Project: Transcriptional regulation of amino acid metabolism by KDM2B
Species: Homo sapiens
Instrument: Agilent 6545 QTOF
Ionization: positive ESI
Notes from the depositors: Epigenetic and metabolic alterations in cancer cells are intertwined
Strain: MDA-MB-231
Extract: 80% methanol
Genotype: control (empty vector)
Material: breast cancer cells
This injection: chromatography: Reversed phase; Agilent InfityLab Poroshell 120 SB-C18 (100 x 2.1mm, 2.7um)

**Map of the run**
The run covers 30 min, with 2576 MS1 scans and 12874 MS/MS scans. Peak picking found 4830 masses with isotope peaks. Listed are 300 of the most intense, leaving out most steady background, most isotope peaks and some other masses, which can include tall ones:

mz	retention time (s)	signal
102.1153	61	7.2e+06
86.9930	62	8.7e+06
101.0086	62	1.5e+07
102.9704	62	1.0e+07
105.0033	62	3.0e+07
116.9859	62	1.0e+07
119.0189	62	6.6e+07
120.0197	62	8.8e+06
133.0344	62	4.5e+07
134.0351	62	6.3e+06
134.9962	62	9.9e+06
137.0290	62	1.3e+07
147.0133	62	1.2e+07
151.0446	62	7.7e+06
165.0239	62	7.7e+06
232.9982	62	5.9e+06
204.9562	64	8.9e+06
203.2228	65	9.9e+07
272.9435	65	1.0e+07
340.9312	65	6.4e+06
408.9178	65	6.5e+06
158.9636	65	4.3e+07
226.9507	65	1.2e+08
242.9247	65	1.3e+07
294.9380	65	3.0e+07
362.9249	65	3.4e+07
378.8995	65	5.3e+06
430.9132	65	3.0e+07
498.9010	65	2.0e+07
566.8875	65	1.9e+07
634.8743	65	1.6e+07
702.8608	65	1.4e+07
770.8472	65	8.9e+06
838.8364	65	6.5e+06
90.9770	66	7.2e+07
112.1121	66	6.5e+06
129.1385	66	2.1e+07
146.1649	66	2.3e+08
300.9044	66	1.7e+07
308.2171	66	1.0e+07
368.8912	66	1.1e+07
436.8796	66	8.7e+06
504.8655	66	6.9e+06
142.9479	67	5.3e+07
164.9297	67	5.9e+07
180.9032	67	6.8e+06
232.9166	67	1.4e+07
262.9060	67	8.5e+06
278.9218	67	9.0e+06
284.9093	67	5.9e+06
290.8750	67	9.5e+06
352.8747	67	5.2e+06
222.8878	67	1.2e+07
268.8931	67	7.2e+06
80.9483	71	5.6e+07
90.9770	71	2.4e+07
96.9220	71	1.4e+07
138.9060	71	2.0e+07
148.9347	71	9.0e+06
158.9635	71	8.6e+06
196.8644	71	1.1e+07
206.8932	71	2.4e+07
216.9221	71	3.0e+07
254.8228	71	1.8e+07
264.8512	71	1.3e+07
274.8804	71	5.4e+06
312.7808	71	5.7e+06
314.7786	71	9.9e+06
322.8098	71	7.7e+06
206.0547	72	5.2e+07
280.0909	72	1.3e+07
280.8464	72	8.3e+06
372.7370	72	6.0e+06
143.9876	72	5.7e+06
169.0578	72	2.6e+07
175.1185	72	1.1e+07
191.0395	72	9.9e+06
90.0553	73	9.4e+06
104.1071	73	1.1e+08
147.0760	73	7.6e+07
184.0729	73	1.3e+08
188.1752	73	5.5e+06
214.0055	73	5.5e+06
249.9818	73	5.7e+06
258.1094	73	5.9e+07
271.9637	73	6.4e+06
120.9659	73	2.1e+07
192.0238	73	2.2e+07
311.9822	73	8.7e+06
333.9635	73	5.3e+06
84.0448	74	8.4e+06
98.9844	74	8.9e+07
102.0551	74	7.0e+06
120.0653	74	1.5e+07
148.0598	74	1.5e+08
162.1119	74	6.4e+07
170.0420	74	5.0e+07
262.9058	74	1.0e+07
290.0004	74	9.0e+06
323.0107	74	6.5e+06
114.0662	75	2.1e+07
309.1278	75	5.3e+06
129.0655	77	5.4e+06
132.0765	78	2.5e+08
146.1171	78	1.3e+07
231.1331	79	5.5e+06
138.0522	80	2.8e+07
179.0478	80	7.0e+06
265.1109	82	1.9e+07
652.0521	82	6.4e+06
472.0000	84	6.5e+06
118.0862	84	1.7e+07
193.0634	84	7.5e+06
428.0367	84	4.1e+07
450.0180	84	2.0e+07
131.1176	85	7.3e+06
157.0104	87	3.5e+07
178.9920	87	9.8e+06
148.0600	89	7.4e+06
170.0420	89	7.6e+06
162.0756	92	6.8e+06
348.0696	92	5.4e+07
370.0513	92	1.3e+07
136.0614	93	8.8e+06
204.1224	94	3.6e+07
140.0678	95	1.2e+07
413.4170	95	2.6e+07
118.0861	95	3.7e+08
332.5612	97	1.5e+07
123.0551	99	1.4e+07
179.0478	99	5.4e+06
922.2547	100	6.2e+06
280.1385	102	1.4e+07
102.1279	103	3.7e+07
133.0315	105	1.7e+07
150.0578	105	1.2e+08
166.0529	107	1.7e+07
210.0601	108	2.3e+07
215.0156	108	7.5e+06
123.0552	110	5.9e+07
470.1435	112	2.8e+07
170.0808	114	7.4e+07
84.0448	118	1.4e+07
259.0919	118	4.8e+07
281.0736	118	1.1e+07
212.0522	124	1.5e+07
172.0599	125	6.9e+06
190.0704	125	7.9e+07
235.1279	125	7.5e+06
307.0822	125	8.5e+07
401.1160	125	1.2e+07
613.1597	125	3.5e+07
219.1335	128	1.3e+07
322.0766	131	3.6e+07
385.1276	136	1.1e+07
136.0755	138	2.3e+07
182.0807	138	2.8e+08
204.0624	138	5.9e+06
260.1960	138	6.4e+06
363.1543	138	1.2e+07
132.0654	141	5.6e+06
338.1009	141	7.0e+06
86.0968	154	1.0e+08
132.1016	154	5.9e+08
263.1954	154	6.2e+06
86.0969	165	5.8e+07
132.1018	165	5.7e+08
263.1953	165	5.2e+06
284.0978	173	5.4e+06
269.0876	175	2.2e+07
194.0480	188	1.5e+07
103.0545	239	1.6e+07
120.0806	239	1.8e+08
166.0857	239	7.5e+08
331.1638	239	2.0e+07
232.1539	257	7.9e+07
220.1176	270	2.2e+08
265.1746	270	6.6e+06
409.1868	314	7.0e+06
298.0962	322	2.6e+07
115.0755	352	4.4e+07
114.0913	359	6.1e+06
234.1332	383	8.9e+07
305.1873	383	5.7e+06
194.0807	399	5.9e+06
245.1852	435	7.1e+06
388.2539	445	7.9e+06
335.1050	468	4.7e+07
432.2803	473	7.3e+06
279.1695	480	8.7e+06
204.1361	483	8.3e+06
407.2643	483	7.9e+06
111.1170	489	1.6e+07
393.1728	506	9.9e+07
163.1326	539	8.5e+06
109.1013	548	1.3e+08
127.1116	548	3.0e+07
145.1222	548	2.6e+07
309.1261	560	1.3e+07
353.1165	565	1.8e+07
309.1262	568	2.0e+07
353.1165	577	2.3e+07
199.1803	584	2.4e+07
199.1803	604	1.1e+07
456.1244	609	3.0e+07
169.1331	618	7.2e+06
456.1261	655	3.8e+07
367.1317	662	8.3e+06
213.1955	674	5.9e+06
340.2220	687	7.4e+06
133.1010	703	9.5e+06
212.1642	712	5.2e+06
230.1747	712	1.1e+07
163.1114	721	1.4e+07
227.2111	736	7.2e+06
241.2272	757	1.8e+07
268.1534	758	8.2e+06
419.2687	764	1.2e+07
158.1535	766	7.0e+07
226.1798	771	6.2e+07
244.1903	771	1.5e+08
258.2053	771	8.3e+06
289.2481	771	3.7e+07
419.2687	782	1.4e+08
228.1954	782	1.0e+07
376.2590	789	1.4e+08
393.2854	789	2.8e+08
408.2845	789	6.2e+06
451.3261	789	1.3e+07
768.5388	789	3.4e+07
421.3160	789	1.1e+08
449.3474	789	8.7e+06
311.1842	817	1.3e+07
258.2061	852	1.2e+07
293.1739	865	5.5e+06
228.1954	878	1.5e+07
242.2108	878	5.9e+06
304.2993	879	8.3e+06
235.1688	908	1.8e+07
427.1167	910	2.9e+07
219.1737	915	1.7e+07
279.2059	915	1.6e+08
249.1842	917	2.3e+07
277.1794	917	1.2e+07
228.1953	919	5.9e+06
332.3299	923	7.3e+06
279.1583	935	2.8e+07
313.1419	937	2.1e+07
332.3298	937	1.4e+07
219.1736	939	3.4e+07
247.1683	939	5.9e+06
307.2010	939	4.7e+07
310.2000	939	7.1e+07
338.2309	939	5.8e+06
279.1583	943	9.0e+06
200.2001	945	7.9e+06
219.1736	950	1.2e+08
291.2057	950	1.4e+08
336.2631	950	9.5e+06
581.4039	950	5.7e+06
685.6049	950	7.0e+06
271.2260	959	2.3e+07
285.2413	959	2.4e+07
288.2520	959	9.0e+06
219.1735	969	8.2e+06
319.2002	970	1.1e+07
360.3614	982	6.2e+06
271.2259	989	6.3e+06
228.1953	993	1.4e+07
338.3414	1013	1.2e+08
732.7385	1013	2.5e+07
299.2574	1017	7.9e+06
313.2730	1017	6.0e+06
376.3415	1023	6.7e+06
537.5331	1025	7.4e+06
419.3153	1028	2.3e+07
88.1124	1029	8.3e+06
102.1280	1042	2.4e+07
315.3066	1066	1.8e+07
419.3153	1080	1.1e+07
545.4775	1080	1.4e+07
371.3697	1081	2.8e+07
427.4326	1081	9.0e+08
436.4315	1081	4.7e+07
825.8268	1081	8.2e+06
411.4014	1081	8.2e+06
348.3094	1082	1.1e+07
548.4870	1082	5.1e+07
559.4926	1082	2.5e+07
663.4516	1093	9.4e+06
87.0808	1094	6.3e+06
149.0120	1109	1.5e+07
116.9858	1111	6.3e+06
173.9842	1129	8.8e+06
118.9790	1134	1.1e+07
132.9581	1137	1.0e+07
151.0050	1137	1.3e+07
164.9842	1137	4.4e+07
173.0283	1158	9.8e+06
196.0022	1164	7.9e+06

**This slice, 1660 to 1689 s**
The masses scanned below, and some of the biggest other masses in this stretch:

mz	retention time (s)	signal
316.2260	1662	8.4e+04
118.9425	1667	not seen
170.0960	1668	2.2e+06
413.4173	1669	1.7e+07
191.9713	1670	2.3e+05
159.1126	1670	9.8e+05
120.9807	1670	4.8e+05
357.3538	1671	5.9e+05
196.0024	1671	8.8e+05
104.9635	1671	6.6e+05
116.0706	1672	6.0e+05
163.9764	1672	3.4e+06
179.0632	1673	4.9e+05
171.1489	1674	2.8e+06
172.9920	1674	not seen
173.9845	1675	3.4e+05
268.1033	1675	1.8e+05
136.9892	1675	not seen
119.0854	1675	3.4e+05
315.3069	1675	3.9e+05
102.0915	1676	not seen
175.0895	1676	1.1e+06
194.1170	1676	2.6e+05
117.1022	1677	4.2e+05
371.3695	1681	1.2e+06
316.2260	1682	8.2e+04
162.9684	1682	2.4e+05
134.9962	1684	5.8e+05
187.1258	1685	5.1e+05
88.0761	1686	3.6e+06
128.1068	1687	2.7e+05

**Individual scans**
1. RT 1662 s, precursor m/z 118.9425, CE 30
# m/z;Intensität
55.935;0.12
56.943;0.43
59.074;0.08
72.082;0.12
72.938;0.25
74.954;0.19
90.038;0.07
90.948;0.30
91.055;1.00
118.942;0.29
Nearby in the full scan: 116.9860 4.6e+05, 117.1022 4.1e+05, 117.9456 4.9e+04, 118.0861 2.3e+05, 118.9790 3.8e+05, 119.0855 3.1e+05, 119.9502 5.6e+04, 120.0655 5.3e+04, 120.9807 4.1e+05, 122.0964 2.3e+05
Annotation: Likely iron adduct ion: FeCH3O3+. Confidence 0.97.

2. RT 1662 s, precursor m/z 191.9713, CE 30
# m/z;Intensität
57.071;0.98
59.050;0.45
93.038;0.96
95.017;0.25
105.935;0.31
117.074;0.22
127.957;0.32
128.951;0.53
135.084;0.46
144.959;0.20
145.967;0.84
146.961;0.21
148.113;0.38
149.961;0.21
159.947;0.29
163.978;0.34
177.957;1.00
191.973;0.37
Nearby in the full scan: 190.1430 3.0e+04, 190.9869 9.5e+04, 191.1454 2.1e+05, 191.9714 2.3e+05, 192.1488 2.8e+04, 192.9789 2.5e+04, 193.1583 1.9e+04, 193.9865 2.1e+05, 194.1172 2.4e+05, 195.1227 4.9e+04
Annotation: Reads as inorganic or metal-containing ion. Confidence 0.80.

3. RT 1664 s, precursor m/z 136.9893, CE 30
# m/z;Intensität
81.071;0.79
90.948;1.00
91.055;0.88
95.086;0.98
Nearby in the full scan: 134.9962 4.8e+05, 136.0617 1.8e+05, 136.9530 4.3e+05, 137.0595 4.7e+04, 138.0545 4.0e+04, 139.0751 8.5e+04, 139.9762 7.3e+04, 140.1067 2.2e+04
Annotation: Reads as inorganic or metal-containing ion. A better scan would help confirm this. Confidence 0.78.

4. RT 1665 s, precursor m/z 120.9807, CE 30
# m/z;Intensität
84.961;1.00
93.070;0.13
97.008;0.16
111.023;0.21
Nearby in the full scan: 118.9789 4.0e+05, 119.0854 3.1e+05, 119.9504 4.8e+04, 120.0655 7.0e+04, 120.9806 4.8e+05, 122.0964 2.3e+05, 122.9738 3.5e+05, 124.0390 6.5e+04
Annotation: Likely calcium adduct ion: CaC2H4NONa+. Confidence 0.73.

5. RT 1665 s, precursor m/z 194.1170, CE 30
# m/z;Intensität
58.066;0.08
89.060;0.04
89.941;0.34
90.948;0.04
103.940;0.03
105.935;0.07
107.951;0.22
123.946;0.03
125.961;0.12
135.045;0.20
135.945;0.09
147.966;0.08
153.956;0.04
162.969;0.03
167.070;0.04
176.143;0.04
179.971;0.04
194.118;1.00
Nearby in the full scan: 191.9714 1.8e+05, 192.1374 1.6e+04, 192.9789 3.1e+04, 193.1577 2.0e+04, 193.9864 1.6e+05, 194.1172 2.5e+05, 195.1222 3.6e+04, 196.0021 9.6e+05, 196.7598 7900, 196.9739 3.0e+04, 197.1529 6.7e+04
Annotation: Ion formula probably C11H16NO2+.

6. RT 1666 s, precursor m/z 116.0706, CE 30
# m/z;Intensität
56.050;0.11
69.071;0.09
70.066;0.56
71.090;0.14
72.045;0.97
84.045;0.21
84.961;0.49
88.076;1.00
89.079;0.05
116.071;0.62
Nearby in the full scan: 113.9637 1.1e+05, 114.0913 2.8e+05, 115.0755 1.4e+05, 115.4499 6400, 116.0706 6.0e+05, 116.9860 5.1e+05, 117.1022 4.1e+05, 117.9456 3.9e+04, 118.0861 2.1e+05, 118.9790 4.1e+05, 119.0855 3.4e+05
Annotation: Ion C5H10NO2+, likely [M+H]+ of C5H9NO2; structure open. Confidence 0.76.
Annotated peaks: 56.050 C3H6N+; 70.066 C4H8N+; 72.045 C3H6NO+; 84.045 C4H6NO+; 88.076 C4H10NO+; 116.071 C5H10NO2+ precursor

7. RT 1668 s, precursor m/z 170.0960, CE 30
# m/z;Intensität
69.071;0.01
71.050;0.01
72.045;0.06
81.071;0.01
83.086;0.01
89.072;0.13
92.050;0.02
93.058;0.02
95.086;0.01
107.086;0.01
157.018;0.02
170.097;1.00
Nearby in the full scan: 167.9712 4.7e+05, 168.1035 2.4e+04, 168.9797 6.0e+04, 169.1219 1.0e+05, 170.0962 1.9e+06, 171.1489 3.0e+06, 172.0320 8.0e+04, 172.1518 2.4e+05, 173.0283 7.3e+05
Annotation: Ion formula C12H12N+; adduct and structure open.

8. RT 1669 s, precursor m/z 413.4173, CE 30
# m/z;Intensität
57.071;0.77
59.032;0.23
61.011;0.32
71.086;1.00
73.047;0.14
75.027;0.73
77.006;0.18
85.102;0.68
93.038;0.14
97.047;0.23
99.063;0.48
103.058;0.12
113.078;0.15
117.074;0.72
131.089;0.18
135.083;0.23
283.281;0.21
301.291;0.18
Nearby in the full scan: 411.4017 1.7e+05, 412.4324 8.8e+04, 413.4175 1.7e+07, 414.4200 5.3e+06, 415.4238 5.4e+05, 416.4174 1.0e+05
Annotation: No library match. Formula: undetermined. Fragments with one fitting formula: 85.102 C6H13+.

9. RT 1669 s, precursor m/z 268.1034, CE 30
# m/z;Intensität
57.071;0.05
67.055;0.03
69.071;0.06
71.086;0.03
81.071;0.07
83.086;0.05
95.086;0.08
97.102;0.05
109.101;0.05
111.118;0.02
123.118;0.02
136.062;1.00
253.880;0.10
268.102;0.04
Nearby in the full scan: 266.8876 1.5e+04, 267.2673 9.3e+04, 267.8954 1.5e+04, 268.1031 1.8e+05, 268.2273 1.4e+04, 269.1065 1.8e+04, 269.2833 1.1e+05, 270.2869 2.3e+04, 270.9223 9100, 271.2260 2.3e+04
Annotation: [M+H]+ of C10H13N5O4; best candidate, uncertain: Adenosine, Nc1ncnc2c1ncn2C1OC(CO)C(O)C1O. Confidence 0.54. Likely class: Purine nucleosides.
Ranked candidates for C10H13N5O4 [M+H]+: 0.54 Adenosine, Nc1ncnc2c1ncn2C1OC(CO)C(O)C1O; 0.46 not listed
Annotated peaks: 57.071 C4H9+; 69.071 C5H9+; 81.071 C6H9+; 83.086 C6H11+; 95.086 C7H11+; 97.102 C7H13+; 136.062 C5H6N5+; 268.102 C10H14N5O4+ precursor

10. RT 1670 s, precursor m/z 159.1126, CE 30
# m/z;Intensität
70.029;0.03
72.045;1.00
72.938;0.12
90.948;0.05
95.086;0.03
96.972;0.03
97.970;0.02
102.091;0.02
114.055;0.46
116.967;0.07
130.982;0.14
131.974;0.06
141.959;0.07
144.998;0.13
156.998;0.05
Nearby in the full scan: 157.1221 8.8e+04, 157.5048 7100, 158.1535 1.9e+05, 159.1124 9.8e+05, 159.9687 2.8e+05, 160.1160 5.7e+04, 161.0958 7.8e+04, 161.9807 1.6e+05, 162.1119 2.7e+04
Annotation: [M+H]+ of C7H14N2O2; a weak lead is N,N-dimethylmorpholine-4-carboxamide, CN(C)C(=O)N1CCOCC1 or something close to it. Confidence 0.51.
Ranked candidates for C7H14N2O2 [M+H]+: 0.48 N,N-dimethylmorpholine-4-carboxamide, CN(C)C(=O)N1CCOCC1; 0.52 not listed
Annotated peaks: 72.045 C3H6NO+; 114.055 C5H8NO2+

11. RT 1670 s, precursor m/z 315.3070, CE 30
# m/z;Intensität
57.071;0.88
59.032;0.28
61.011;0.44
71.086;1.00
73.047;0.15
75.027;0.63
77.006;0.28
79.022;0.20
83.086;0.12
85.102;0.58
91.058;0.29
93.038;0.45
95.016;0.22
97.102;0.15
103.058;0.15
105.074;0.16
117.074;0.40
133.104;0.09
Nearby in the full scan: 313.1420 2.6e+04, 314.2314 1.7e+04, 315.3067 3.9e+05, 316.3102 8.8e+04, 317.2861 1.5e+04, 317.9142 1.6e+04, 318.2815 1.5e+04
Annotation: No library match. Formula: undetermined. Fragments with one fitting formula: 97.102 C7H13+, 85.102 C6H13+, 83.086 C6H11+.

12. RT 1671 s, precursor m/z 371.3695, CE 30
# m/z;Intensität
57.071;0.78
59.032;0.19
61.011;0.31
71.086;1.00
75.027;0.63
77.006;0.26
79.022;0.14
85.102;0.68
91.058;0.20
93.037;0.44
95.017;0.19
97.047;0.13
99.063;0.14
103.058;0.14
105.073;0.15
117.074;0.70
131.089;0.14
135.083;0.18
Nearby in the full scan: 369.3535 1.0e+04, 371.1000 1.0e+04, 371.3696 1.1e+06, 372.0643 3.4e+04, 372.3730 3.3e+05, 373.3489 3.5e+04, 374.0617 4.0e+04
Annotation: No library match. Formula: undetermined. Fragments with one fitting formula: 85.102 C6H13+, 71.086 C5H11+.

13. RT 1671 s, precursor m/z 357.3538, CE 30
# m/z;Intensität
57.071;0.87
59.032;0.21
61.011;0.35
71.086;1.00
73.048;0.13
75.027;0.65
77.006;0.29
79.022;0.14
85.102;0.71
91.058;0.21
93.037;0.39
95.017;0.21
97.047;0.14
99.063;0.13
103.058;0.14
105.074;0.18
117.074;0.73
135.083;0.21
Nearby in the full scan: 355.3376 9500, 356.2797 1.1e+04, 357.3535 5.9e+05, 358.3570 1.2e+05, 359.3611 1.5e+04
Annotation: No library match. Formula: undetermined. Fragments with one fitting formula: 85.102 C6H13+, 71.086 C5H11+.

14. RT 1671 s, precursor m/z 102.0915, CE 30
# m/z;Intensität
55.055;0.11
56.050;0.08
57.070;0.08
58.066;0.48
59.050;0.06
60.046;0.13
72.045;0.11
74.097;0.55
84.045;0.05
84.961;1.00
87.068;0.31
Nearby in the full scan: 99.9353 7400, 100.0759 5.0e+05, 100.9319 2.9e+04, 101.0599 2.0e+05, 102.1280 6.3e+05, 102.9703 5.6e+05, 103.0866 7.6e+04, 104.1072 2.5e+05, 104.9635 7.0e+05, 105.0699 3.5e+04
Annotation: Ion formula probably C5H12NO+. Confidence 0.84.
Annotated peaks: 55.055 C4H7+; 56.050 C3H6N+; 57.070 C4H9+; 58.066 C3H8N+; 59.050 C3H7O+; 72.045 C3H6NO+; 74.097 C4H12N+

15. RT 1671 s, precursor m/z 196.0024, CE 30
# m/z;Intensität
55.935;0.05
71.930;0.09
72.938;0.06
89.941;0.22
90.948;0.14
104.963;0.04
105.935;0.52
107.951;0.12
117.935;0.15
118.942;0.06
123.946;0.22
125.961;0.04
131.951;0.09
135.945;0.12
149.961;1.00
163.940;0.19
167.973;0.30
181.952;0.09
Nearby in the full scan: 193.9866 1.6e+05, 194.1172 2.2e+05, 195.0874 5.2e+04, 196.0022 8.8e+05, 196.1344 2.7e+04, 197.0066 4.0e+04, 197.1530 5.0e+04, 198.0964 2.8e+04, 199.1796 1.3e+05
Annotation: Reads as inorganic or metal-containing ion. Confidence 0.80.

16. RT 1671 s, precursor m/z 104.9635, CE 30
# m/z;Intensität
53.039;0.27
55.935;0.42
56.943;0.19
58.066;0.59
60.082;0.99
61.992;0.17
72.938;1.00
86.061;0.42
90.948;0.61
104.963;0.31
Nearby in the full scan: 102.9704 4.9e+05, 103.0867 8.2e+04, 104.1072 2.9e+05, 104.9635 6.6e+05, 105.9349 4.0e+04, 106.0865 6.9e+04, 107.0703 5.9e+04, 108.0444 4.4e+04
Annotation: Likely iron adduct ion: FeCH5O2+. Confidence 0.97.

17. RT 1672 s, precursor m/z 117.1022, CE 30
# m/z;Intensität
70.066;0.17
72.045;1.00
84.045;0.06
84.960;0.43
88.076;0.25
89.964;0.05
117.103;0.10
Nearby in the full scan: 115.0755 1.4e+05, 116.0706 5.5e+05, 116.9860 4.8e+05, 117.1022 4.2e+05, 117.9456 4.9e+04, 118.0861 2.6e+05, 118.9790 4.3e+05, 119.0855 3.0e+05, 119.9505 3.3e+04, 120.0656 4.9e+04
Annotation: Ion C5H13N2O+, likely [M+H]+ of C5H12N2O; structure open. Confidence 0.90. The spectrum may be mixed.
Ranked candidates for C5H12N2O [M+H]+: 0.56 Tetramethylurea, CN(C)C(=O)N(C)C; 0.44 not listed
Annotated peaks: 70.066 C4H8N+; 72.045 C3H6NO+; 88.076 C4H10NO+; 117.103 C5H13N2O+ precursor

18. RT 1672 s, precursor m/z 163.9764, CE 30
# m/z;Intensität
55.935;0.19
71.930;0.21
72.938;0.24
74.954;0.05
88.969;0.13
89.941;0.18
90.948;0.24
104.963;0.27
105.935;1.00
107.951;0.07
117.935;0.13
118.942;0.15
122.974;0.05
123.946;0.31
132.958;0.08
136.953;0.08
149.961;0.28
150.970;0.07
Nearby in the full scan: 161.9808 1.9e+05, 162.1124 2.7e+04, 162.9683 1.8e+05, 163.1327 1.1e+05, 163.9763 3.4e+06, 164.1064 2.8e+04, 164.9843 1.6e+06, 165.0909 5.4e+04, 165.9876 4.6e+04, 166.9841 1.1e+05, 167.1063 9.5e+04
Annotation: Reads as inorganic or metal-containing ion. Confidence 0.80.

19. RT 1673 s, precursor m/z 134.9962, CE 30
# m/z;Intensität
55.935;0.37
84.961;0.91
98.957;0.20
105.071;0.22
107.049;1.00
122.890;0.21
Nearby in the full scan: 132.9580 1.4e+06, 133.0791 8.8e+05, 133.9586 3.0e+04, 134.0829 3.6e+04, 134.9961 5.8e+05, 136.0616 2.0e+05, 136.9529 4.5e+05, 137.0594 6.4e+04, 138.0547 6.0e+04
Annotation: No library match. Formula: undetermined.

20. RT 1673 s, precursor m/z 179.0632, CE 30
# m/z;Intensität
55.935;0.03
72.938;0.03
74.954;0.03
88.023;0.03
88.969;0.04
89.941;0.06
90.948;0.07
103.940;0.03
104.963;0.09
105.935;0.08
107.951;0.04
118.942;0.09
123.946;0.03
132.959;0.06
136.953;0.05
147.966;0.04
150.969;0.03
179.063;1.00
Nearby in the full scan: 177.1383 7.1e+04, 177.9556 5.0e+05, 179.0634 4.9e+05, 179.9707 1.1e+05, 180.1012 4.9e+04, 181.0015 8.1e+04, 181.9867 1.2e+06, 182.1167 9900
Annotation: Reads as inorganic or metal-containing ion. Confidence 0.80.

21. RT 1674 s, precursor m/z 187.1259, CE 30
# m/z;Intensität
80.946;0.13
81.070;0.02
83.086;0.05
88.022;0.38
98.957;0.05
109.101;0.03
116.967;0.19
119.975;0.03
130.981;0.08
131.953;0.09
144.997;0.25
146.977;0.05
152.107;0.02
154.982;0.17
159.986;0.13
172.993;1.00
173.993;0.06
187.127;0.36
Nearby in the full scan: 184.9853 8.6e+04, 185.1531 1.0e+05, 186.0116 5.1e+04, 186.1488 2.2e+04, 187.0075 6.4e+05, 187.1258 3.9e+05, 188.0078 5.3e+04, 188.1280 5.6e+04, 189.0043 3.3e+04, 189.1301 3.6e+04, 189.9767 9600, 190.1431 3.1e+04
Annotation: Ion C9H19N2S+, likely [M+H]+ of C9H18N2S; structure open. Much of the strong signal is not assigned to this ion. The spectrum may be mixed.

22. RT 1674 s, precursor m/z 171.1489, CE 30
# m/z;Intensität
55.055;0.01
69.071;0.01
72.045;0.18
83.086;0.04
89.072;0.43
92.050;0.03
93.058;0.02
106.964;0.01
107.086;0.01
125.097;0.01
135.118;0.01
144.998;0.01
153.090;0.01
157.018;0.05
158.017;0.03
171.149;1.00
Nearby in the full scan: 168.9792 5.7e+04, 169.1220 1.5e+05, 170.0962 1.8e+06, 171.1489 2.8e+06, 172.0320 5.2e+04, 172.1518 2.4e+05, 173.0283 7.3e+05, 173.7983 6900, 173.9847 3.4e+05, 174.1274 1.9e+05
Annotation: [M+H]+ of C9H18N2O; best candidate, uncertain: 3-Cyclohexyl-1,1-dimethylurea, CN(C)C(=O)NC1CCCCC1. Confidence 0.64.
Ranked candidates for C9H18N2O [M+H]+: 0.64 3-Cyclohexyl-1,1-dimethylurea, CN(C)C(=O)NC1CCCCC1; 0.36 not listed
Annotated peaks: 72.045 C3H6NO+; 83.086 C6H11+; 89.072 C3H9N2O+; 92.050 C6H6N+; 171.149 C9H19N2O+ precursor

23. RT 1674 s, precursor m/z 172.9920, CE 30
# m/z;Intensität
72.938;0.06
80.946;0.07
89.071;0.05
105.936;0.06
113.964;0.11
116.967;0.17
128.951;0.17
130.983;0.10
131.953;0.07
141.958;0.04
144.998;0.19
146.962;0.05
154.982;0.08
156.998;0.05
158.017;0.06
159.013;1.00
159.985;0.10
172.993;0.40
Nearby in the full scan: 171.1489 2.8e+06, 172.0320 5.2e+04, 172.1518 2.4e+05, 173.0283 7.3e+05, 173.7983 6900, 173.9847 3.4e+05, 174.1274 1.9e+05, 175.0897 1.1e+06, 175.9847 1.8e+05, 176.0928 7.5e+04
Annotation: Reads as inorganic or metal-containing ion. Confidence 0.80.

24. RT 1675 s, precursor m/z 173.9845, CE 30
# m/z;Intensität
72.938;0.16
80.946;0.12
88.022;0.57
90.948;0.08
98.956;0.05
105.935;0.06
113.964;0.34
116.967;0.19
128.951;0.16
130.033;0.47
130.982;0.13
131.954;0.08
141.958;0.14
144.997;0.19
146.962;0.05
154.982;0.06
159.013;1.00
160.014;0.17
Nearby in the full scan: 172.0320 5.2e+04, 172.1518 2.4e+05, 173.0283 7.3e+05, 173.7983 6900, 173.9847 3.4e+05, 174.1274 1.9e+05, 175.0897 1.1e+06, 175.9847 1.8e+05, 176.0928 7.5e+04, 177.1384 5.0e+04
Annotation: Reads as inorganic or metal-containing ion. Confidence 0.80.

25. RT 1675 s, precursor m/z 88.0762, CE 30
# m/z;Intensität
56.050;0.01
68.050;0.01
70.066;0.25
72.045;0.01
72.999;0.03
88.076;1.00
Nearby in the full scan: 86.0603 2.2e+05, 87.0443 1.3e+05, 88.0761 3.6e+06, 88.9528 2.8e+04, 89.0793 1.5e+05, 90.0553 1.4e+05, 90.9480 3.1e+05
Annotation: Ion formula C4H10NO+; adduct and structure open. Confidence 0.92.
Ranked candidates: 0.28 Diethanolamine, OCCNCCO as [M+H-H2O]+; 0.05 1,2-dimethylaziridin-2-ol, CN1CC1(C)O as [M+H]+; 0.04 2-(1-Aziridinyl)ethanol, OCCN1CC1 as [M+H]+; 0.63 not listed
Annotated peaks: 70.066 C4H8N+; 88.076 C4H10NO+ precursor

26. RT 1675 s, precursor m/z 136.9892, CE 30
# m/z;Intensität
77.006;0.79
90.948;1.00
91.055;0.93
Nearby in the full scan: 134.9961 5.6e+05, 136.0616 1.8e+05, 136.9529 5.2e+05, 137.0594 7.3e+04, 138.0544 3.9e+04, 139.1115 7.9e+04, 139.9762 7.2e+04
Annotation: Reads as inorganic or metal-containing ion. A better scan would help confirm this. Confidence 0.78.

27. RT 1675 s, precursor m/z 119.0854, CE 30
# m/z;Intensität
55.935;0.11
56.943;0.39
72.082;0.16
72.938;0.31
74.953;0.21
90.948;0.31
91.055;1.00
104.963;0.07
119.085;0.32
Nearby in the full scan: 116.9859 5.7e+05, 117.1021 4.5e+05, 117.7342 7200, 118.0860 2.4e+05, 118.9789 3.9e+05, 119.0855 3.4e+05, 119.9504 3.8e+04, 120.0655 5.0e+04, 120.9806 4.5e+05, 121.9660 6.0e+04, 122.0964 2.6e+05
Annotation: Ion formula C9H11+; adduct and structure open. May be an in-source fragment. The spectrum may be mixed.

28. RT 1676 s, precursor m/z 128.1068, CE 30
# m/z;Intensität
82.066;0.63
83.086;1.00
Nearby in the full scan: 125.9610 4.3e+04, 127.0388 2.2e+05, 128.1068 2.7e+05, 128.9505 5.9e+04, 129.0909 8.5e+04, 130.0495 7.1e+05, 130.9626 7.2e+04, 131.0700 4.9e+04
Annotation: [M+H]+ of C7H13NO; a weak lead is N-Cyclohexylformamide, O=CNC1CCCCC1 or something close to it. Confidence 0.54. Likely class: Carboxylic acids and derivatives. A better scan would help confirm this.
Ranked candidates for C7H13NO [M+H]+: 0.43 N-Cyclohexylformamide, O=CNC1CCCCC1; 0.11 Cyclohexanecarboxamide, NC(=O)C1CCCCC1; 0.46 not listed
Annotated peaks: 82.066 C5H8N+; 83.086 C6H11+

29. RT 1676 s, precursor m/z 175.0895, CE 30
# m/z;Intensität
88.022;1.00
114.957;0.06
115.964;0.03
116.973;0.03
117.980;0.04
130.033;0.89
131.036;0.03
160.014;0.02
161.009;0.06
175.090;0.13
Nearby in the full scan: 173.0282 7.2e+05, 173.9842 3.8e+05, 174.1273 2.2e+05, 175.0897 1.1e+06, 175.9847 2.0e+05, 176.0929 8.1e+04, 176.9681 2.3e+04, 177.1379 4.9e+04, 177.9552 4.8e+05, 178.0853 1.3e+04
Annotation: Ion C7H15N2OS+, likely [M+H]+ of C7H14N2OS; structure open. Confidence 0.89.
Ranked candidates for C7H14N2OS [M+H]+: 0.36 N,N-dimethylmorpholine-4-carbothioamide, CN(C)C(=S)N1CCOCC1; 0.64 not listed
Annotated peaks: 88.022 C3H6NS+; 130.033 C5H8NOS+; 175.090 C7H15N2OS+ precursor

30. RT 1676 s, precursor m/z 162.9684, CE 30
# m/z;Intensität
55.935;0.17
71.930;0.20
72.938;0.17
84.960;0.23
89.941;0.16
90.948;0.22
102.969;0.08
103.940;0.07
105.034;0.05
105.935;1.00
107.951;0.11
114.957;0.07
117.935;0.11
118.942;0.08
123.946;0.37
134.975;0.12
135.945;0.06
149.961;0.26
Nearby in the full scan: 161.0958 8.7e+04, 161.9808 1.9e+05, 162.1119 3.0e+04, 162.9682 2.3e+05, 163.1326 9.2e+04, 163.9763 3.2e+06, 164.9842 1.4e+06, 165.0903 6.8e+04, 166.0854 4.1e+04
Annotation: Reads as inorganic or metal-containing ion. Confidence 0.80.

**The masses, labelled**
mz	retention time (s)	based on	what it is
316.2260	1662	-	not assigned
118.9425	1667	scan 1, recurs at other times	probably an iron adduct ion (not in the survey scan, so doubtful) (perhaps background, or a peak's tail)
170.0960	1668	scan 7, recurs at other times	probably C12H12N+ (perhaps background, or a peak's tail)
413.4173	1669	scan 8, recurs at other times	not assigned (perhaps background, or a peak's tail)
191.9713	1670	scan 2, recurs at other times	probably an inorganic or metal-containing ion (perhaps background, or a peak's tail)
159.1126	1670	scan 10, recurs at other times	tentatively N,N-dimethylmorpholine-4-carboxamide or an isomer, C7H14N2O2 [M+H]+ (perhaps background, or a peak's tail)
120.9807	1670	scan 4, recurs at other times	probably a calcium adduct ion (perhaps background, or a peak's tail)
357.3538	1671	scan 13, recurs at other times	not assigned (perhaps background, or a peak's tail)
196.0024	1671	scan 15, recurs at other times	probably an inorganic or metal-containing ion (perhaps background, or a peak's tail)
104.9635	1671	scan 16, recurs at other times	probably an iron adduct ion (perhaps background, or a peak's tail)
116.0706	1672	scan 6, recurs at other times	probably C5H9NO2 [M+H]+ (perhaps background, or a peak's tail)
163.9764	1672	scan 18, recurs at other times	probably an inorganic or metal-containing ion (perhaps background, or a peak's tail)
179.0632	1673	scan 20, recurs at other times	probably an inorganic or metal-containing ion (perhaps background, or a peak's tail)
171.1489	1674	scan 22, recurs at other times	tentatively 3-Cyclohexyl-1,1-dimethylurea, C9H18N2O [M+H]+ (perhaps background, or a peak's tail)
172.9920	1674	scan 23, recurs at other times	probably an inorganic or metal-containing ion (not in the survey scan, so doubtful) (perhaps background, or a peak's tail)
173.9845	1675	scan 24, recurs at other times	probably an inorganic or metal-containing ion (perhaps background, or a peak's tail)
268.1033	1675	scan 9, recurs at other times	tentatively Adenosine, C10H13N5O4 [M+H]+ (perhaps background, or a peak's tail)
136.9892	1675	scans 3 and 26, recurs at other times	probably an inorganic or metal-containing ion (not in the survey scan, so doubtful) (perhaps background, or a peak's tail)
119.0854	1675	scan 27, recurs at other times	probably C9H11+ (the spectrum may be mixed) (perhaps background, or a peak's tail)
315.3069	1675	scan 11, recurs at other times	not assigned (perhaps background, or a peak's tail)
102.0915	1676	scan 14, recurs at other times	tentatively C5H12NO+ (not in the survey scan, so doubtful) (perhaps background, or a peak's tail)
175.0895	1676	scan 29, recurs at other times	probably C7H14N2OS [M+H]+ (perhaps background, or a peak's tail)
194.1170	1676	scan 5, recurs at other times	tentatively C11H16NO2+ (perhaps background, or a peak's tail)
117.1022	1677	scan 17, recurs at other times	probably C5H12N2O [M+H]+ (the spectrum may be mixed) (perhaps background, or a peak's tail)
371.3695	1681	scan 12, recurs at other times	not assigned (perhaps background, or a peak's tail)
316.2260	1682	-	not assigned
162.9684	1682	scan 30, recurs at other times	probably an inorganic or metal-containing ion (perhaps background, or a peak's tail)
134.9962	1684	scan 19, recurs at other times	not assigned (perhaps background, or a peak's tail)
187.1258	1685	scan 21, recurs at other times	probably C9H18N2S [M+H]+ (the spectrum may be mixed) (perhaps background, or a peak's tail)
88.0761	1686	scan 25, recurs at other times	C4H10NO+ (perhaps background, or a peak's tail)
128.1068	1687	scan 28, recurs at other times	tentatively N-Cyclohexylformamide or an isomer, C7H13NO [M+H]+ (perhaps background, or a peak's tail)